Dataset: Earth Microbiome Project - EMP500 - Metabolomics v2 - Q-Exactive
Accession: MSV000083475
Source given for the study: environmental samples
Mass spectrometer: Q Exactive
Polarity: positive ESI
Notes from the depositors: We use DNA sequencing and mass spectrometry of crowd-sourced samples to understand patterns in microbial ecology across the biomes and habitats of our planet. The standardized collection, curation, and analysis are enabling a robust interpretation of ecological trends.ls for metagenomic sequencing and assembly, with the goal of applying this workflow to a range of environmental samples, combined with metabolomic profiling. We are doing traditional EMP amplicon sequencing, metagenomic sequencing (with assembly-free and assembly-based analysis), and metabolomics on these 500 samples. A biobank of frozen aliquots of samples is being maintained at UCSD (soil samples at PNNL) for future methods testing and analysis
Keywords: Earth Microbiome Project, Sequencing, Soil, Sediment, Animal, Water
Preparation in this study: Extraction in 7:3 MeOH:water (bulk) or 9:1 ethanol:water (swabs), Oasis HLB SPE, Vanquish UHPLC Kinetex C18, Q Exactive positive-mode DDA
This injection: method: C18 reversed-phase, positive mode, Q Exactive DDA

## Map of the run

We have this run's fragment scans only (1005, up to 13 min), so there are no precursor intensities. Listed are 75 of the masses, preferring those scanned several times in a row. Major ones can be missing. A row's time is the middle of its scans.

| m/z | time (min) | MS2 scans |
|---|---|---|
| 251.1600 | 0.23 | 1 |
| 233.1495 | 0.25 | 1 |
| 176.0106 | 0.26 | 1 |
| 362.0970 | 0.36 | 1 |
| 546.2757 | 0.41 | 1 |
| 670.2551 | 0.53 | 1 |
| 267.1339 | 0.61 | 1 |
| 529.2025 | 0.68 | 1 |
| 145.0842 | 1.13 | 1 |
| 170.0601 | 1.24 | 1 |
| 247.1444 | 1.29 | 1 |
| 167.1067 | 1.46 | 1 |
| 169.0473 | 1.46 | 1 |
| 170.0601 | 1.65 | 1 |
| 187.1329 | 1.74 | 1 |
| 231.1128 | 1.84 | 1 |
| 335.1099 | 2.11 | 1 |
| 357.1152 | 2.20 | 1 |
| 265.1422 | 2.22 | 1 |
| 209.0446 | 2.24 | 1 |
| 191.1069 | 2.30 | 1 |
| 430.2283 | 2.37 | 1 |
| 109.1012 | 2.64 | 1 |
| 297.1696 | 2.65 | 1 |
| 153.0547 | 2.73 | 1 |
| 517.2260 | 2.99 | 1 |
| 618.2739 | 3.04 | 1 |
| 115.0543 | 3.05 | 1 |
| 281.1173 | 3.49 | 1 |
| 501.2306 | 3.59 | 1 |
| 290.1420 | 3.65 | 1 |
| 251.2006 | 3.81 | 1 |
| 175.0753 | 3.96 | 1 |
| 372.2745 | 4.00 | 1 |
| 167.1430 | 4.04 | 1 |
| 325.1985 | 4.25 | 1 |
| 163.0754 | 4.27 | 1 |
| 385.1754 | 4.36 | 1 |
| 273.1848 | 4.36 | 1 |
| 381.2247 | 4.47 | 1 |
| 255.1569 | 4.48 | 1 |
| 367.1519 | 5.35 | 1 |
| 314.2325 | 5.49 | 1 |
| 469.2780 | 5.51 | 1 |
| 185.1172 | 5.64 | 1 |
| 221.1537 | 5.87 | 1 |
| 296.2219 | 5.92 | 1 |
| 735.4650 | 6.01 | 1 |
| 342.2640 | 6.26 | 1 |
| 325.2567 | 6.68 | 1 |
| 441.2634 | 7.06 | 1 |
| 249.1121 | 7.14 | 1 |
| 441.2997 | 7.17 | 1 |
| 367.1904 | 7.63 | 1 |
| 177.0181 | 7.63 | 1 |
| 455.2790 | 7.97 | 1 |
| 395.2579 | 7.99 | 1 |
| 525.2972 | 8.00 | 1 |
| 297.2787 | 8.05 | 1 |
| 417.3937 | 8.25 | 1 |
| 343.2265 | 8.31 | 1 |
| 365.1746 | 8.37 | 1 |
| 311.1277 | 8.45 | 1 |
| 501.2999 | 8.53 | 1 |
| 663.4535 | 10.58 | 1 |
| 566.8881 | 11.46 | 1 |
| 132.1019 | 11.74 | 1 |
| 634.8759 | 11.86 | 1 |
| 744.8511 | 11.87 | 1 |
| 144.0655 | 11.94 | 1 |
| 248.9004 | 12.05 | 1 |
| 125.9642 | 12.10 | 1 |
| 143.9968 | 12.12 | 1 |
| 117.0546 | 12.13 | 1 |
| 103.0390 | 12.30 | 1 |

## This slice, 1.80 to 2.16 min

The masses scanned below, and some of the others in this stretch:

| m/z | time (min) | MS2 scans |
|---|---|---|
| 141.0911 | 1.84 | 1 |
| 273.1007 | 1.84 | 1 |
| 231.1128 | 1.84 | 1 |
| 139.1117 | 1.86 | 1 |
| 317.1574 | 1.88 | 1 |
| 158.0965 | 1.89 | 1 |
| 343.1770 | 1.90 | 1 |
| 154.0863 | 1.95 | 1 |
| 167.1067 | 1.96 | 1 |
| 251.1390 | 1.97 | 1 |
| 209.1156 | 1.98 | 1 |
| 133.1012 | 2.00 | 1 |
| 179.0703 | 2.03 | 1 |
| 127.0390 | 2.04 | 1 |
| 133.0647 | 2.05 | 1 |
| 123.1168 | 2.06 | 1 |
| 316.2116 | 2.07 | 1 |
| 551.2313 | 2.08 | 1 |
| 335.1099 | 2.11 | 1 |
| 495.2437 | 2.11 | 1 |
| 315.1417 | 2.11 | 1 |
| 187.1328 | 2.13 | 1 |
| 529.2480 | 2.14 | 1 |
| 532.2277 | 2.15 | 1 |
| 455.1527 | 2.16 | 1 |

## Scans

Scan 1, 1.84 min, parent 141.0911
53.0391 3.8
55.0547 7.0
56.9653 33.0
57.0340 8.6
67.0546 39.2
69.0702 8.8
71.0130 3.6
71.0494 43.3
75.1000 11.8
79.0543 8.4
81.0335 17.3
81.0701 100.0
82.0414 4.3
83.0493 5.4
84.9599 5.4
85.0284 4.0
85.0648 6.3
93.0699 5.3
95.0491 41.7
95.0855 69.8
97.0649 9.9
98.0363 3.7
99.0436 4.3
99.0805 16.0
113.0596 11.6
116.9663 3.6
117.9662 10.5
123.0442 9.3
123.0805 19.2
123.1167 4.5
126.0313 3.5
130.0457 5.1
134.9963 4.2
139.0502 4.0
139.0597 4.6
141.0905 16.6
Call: Likely formula C8H12O2 ([M+H]+, ion C8H13O2+).
Fragment ions: 55.0547: C4H7+ (loss of C4H6O2); 57.0340: C3H5O+ (loss of C5H8O); 67.0546: C5H7+ (loss of C3H6O2); 69.0702: C5H9+ (loss of C3H4O2); 71.0494: C4H7O+ (loss of C4H6O); 79.0543: C6H7+ (loss of C2H6O2); 81.0335: C5H5O+ (loss of C3H8O); 81.0701: C6H9+ (loss of C2H4O2); 83.0493: C5H7O+ (loss of C3H6O); 85.0648: C5H9O+ (loss of C3H4O); 93.0699: C7H9+ (loss of CH4O2); 95.0491: C6H7O+ (loss of C2H6O); 95.0855: C7H11+ (loss of CH2O2); 97.0649: C6H9O+ (loss of C2H4O); 99.0436: C5H7O2+ (loss of C3H6); 99.0805: C6H11O+ (loss of C2H2O); 113.0596: C6H9O2+ (loss of C2H4); 123.0805: C8H11O+ (loss of H2O); 141.0905: C8H13O2+ (precursor)

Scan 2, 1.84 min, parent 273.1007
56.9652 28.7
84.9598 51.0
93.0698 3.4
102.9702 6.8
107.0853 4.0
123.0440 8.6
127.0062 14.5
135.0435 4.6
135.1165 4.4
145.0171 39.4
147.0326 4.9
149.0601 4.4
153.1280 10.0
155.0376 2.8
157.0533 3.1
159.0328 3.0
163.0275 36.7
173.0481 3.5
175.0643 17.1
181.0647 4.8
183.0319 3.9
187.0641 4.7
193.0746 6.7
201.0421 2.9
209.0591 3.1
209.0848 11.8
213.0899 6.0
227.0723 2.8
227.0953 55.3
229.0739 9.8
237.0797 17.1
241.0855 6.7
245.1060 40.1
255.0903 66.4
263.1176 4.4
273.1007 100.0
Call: Probably not a sample metabolite as such: calcium adduct ion, CaC11H21O5+.

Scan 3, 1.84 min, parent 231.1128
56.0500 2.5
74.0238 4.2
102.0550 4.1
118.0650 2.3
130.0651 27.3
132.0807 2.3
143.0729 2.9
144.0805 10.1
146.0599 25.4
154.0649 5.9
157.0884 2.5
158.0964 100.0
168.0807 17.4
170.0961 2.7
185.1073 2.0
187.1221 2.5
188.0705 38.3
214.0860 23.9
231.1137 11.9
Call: [M+H]+, C13H14N2O2, CC1NC(C(=O)O)Cc2c1[nH]c1ccccc21, Tetrahydroharman-3-carboxylic acid [level 2].
Fragment ions: 56.0500: C3H6N+ (loss of C10H9NO2); 74.0238: C2H4NO2+ (loss of C11H11N); 102.0550: C4H8NO2+ (loss of C9H7N); 118.0650: C8H8N+ (loss of C5H7NO2); 130.0651: C9H8N+ indolylmethyl (quinolinium); 132.0807: C9H10N+ (loss of C4H5NO2); 144.0805: C10H10N+ (loss of C3H5NO2); 146.0599: C9H8NO+ (loss of C4H7NO); 154.0649: C11H8N+ (loss of C2H7NO2); 158.0964: C11H12N+ (loss of C2H3NO2); 168.0807: C12H10N+ (loss of CH5NO2); 170.0961: C12H12N+ (loss of CH3NO2); 185.1073: C12H13N2+ (loss of CH2O2); 187.1221: C12H15N2+ (loss of CO2); 188.0705: C11H10NO2+ (loss of C2H5N); 214.0860: C13H12NO2+ (loss of NH3); 231.1137: C13H15N2O2+ (precursor)

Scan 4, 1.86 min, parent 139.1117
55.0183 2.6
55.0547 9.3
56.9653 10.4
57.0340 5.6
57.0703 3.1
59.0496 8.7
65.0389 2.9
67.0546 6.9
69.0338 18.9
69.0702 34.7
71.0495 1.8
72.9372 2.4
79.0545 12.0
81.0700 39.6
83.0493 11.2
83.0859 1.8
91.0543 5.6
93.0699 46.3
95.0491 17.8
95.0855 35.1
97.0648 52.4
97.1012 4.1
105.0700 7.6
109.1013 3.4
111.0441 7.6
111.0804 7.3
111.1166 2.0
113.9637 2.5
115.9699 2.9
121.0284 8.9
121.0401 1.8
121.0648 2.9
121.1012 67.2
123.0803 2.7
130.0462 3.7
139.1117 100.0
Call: Ion formula C9H15O+; adduct and structure open.
Fragment ions: 55.0547: C4H7+ (loss of C5H8O); 57.0340: C3H5O+ (loss of C6H10); 57.0703: C4H9+ (loss of C5H6O); 59.0496: C3H7O+ (loss of C6H8); 65.0389: C5H5+ (loss of C4H10O); 67.0546: C5H7+ (loss of C4H8O); 69.0338: C4H5O+ (loss of C5H10); 69.0702: C5H9+ (loss of C4H6O); 79.0545: C6H7+ (loss of C3H8O); 81.0700: C6H9+ (loss of C3H6O); 83.0493: C5H7O+ (loss of C4H8); 91.0543: C7H7+; 93.0699: C7H9+ (loss of C2H6O); 95.0491: C6H7O+ (loss of C3H8); 95.0855: C7H11+ (loss of C2H4O); 97.0648: C6H9O+ (loss of C3H6); 97.1012: C7H13+ (loss of C2H2O); 105.0700: C8H9+; 109.1013: C8H13+ (loss of CH2O); 111.0804: C7H11O+ (loss of C2H4); 121.1012: C9H13+ (loss of H2O); 123.0803: C8H11O+ (loss of CH4); 139.1117: C9H15O+ (precursor)

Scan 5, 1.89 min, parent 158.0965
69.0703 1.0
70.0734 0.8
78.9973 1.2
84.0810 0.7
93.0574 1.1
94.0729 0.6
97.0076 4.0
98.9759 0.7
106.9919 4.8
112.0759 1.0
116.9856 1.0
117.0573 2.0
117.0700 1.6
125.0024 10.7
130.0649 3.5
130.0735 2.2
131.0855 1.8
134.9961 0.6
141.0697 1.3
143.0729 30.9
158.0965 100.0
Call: Ion formula C11H12N+; adduct and structure open. May be an in-source fragment.
Fragment ions: 117.0700: C9H9+ (loss of C2H3N); 130.0649: C9H8N+ (loss of C2H4); 131.0855: C10H11+ (loss of HCN); 141.0697: C11H9+ (loss of NH3); 143.0729: C10H9N+•; 158.0965: C11H12N+ (precursor)

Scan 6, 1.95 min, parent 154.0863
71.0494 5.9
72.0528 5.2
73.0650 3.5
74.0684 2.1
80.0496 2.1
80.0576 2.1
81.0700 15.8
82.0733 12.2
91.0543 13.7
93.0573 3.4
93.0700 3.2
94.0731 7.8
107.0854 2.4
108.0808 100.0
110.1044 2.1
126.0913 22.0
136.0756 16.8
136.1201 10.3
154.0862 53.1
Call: Ion formula C8H12NO2+; adduct and structure open.
Fragment ions: 71.0494: C4H7O+ (loss of C4H5NO); 81.0700: C6H9+ (loss of C2H3NO2); 91.0543: C7H7+ (loss of CH5NO2); 108.0808: C7H10N+ (loss of CH2O2); 126.0913: C7H12NO+ (loss of CO); 136.0756: C8H10NO+ (loss of H2O); 154.0862: C8H12NO2+ (precursor)

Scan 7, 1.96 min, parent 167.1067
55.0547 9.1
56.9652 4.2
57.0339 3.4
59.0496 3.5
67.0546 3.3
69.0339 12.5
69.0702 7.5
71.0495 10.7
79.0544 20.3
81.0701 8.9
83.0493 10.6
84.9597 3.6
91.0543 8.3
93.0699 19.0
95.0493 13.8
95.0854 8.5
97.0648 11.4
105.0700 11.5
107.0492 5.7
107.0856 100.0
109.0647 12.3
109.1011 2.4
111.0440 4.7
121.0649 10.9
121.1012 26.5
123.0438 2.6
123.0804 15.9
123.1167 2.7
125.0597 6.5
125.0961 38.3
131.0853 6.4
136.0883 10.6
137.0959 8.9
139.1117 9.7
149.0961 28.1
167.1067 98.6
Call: Ion formula C10H15O2+; adduct and structure open. May be an in-source fragment.
Fragment ions: 55.0547: C4H7+ (loss of C6H8O2); 69.0339: C4H5O+ (loss of C6H10O); 69.0702: C5H9+ (loss of C5H6O2); 71.0495: C4H7O+ (loss of C6H8O); 79.0544: C6H7+ (loss of C4H8O2); 81.0701: C6H9+ (loss of C4H6O2); 83.0493: C5H7O+ (loss of C5H8O); 91.0543: C7H7+ (loss of C3H8O2); 93.0699: C7H9+ (loss of C3H6O2); 95.0493: C6H7O+ (loss of C4H8O); 95.0854: C7H11+ (loss of C3H4O2); 97.0648: C6H9O+ (loss of C4H6O); 105.0700: C8H9+ (loss of C2H6O2); 107.0492: C7H7O+ (loss of C3H8O); 107.0856: C8H11+ (loss of C2H4O2); 109.0647: C7H9O+ (loss of C3H6O); 111.0440: C6H7O2+ (loss of C4H8); 121.0649: C8H9O+ (loss of C2H6O); 121.1012: C9H13+ (loss of CH2O2); 123.0804: C8H11O+ (loss of C2H4O); 125.0597: C7H9O2+ (loss of C3H6); 125.0961: C8H13O+ (loss of C2H2O); 131.0853: C10H11+ (loss of 2 H2O); 136.0883: C9H12O+•; 137.0959: C9H13O+ (loss of CH2O); 139.1117: C9H15O+ (loss of CO); 149.0961: C10H13O+ (loss of H2O); 167.1067: C10H15O2+ (precursor)

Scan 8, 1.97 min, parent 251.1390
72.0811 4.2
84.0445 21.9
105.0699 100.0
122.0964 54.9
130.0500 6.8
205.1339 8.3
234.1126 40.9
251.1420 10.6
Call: Likely formula C13H18N2O3 ([M+H]+, ion C13H19N2O3+). Likely class: Carboxylic acids and derivatives.
Candidates for C13H18N2O3 [M+H]+, with the chance of each: 2-amino-5-oxo-5-(2-phenylethylamino)pentanoic acid, NC(CCC(=O)NCCc1ccccc1)C(=O)O (in silico): 23%; other: 77%
Fragment ions: 72.0811: C4H10N+ (loss of C9H9NO3); 84.0445: C4H6NO+ (loss of C9H13NO2); 105.0699: C8H9+ (loss of C5H10N2O3); 122.0964: C8H12N+ (loss of C5H7NO3); 130.0500: C5H8NO3+ (loss of C8H11N); 205.1339: C12H17N2O+ (loss of CH2O2); 234.1126: C13H16NO3+ (loss of NH3); 251.1420: C13H19N2O3+ (precursor)

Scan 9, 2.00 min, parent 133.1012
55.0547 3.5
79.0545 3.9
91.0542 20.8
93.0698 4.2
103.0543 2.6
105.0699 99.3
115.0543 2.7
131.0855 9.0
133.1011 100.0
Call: Ion formula C10H13+; adduct and structure open.
Fragment ions: 91.0542: C7H7+ (loss of C3H6); 93.0698: C7H9+ (loss of C3H4); 105.0699: C8H9+ (loss of C2H4); 133.1011: C10H13+ (precursor)

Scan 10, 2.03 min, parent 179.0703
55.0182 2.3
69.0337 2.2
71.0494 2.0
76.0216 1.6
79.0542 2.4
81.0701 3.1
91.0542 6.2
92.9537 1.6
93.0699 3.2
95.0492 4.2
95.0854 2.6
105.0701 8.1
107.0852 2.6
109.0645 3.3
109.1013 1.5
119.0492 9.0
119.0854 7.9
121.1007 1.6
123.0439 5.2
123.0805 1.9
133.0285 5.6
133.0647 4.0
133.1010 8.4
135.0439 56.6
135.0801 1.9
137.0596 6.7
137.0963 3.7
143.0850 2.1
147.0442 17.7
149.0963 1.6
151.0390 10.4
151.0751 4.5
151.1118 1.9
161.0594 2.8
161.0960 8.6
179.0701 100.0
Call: Ion formula C10H11O3+; adduct and structure open.
Fragment ions: 55.0182: C3H3O+ (loss of C7H8O2); 79.0542: C6H7+ (loss of C4H4O3); 81.0701: C6H9+ (loss of C4H2O3); 91.0542: C7H7+ (loss of C3H4O3); 93.0699: C7H9+ (loss of C3H2O3); 95.0492: C6H7O+ (loss of C4H4O2); 95.0854: C7H11+ (loss of C3O3); 105.0701: C8H9+ (loss of C2H2O3); 107.0852: C8H11+ (loss of C2O3); 109.0645: C7H9O+ (loss of C3H2O2); 119.0492: C8H7O+ (loss of C2H4O2); 123.0439: C7H7O2+ (loss of C3H4O); 133.0285: C8H5O2+ (loss of C2H6O); 133.0647: C9H9O+ (loss of CH2O2); 135.0439: C8H7O2+ (loss of C2H4O); 137.0596: C8H9O2+ (loss of C2H2O); 147.0442: C9H7O2+ (loss of CH4O); 151.0390: C8H7O3+ (loss of C2H4); 151.0751: C9H11O2+ (loss of CO); 161.0594: C10H9O2+ (loss of H2O); 179.0701: C10H11O3+ (precursor)

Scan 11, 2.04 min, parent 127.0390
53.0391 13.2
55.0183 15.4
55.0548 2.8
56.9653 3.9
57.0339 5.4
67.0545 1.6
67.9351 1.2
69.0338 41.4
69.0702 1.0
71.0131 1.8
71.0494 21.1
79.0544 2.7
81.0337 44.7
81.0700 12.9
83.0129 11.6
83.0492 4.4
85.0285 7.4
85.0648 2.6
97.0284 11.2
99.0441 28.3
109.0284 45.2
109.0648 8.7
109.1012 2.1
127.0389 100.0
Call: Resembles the [M+H-H2O]+ spectrum of Monomethyl glutaric acid (COC(=O)CCCC(=O)O, m/z 129.0546); the precursor differs by -H2. Ion formula C6H7O3+. The formula is firmer than the structure.
Fragment ions: 53.0391: C4H5+ (loss of C2H2O3); 55.0183: C3H3O+ (loss of C3H4O2); 55.0548: C4H7+ (loss of C2O3); 57.0339: C3H5O+ (loss of C3H2O2); 69.0338: C4H5O+ (loss of C2H2O2); 71.0131: C3H3O2+ (loss of C3H4O); 71.0494: C4H7O+ (loss of C2O2); 81.0337: C5H5O+ (loss of CH2O2); 83.0129: C4H3O2+ (loss of C2H4O); 83.0492: C5H7O+ (loss of CO2); 85.0285: C4H5O2+ (loss of C2H2O); 97.0284: C5H5O2+ (loss of CH2O); 99.0441: C5H7O2+ (loss of CO); 109.0284: C6H5O2+ (loss of H2O); 127.0389: C6H7O3+ (precursor)

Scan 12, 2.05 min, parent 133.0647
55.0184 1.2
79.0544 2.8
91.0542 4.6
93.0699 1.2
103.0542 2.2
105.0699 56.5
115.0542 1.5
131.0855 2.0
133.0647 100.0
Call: Ion formula C9H9O+; adduct and structure open.
Fragment ions: 79.0544: C6H7+ (loss of C3H2O); 91.0542: C7H7+ (loss of C2H2O); 105.0699: C8H9+ (loss of CO); 133.0647: C9H9O+ (precursor)

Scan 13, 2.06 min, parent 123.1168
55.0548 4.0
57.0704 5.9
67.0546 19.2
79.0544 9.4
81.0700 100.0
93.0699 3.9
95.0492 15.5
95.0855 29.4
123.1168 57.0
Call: Ion formula C9H15+; adduct and structure open.
Fragment ions: 57.0704: C4H9+ (loss of C5H6); 67.0546: C5H7+ (loss of C4H8); 79.0544: C6H7+ (loss of C3H8); 81.0700: C6H9+ (loss of C3H6); 95.0855: C7H11+ (loss of C2H4); 123.1168: C9H15+ (precursor)

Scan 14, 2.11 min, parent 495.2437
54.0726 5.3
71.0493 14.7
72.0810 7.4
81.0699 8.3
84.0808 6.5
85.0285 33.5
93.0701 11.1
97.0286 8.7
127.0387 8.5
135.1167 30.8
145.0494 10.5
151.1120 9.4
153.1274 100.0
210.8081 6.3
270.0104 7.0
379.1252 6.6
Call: Ion formula C22H39O12+; adduct and structure open.
Fragment ions: 71.0493: C4H7O+; 81.0699: C6H9+; 85.0285: C4H5O2+; 93.0701: C7H9+; 97.0286: C5H5O2+; 127.0387: C6H7O3+; 135.1167: C10H15+; 145.0494: C6H9O4+; 151.1120: C10H15O+; 153.1274: C10H17O+

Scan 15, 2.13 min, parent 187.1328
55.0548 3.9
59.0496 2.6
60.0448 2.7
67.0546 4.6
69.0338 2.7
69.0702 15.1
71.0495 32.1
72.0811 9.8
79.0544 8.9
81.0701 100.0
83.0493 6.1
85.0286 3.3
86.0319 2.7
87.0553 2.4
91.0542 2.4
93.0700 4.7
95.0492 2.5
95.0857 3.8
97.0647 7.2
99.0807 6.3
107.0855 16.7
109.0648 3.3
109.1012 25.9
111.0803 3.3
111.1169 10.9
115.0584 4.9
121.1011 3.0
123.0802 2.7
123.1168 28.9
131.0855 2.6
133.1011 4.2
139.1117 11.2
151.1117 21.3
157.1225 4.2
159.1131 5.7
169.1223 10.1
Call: Ion formula C10H19O3+; adduct and structure open.
Fragment ions: 67.0546: C5H7+ (loss of C5H12O3); 69.0702: C5H9+ (loss of C5H10O3); 71.0495: C4H7O+ (loss of C6H12O2); 79.0544: C6H7+; 81.0701: C6H9+ (loss of C4H10O3); 83.0493: C5H7O+ (loss of C5H12O2); 93.0700: C7H9+; 97.0647: C6H9O+ (loss of C4H10O2); 99.0807: C6H11O+ (loss of C4H8O2); 107.0855: C8H11+; 109.1012: C8H13+ (loss of C2H6O3); 111.1169: C8H15+ (loss of C2H4O3); 123.1168: C9H15+ (loss of CH2O2 + H2O); 133.1011: C10H13+ (loss of 3 H2O); 139.1117: C9H15O+ (loss of CH4O2); 151.1117: C10H15O+ (loss of 2 H2O); 157.1225: C9H17O2+ (loss of CH2O); 169.1223: C10H17O2+ (loss of H2O)

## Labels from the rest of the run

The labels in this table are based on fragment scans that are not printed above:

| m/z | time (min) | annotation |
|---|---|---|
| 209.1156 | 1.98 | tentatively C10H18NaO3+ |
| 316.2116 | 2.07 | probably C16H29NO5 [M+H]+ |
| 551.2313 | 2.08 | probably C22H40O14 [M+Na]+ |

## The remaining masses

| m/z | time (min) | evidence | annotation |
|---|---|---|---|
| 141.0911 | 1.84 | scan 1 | probably C8H12O2 [M+H]+ |
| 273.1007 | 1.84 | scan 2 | probably a calcium adduct ion |
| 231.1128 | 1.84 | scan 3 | putatively Tetrahydroharman-3-carboxylic acid, C13H14N2O2 [M+H]+ |
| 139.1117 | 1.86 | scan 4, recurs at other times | C9H15O+ (perhaps background, or a peak's tail) |
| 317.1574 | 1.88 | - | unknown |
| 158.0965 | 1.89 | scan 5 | C11H12N+ |
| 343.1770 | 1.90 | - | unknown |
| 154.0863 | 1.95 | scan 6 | C8H12NO2+ |
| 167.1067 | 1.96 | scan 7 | C10H15O2+ |
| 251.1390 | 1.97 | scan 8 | probably C13H18N2O3 [M+H]+ |
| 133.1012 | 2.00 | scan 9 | C10H13+ |
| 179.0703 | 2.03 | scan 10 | C10H11O3+ |
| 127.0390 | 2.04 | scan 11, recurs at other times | C6H7O3+ (perhaps background, or a peak's tail) |
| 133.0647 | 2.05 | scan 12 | C9H9O+ |
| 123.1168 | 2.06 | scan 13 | C9H15+ |
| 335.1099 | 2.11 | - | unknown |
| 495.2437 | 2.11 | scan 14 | C22H39O12+ |
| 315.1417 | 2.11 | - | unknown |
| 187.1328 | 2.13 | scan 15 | C10H19O3+ |
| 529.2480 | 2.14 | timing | probably [M+H]+ of the molecule that gives 551.2313 (C22H40O14) |
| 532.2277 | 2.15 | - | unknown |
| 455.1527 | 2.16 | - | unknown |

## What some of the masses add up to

- At 2.08 min, 2 masses probably come from one molecule, C22H40O14: 551.2313 [M+Na]+ and 529.2480 [M+H]+.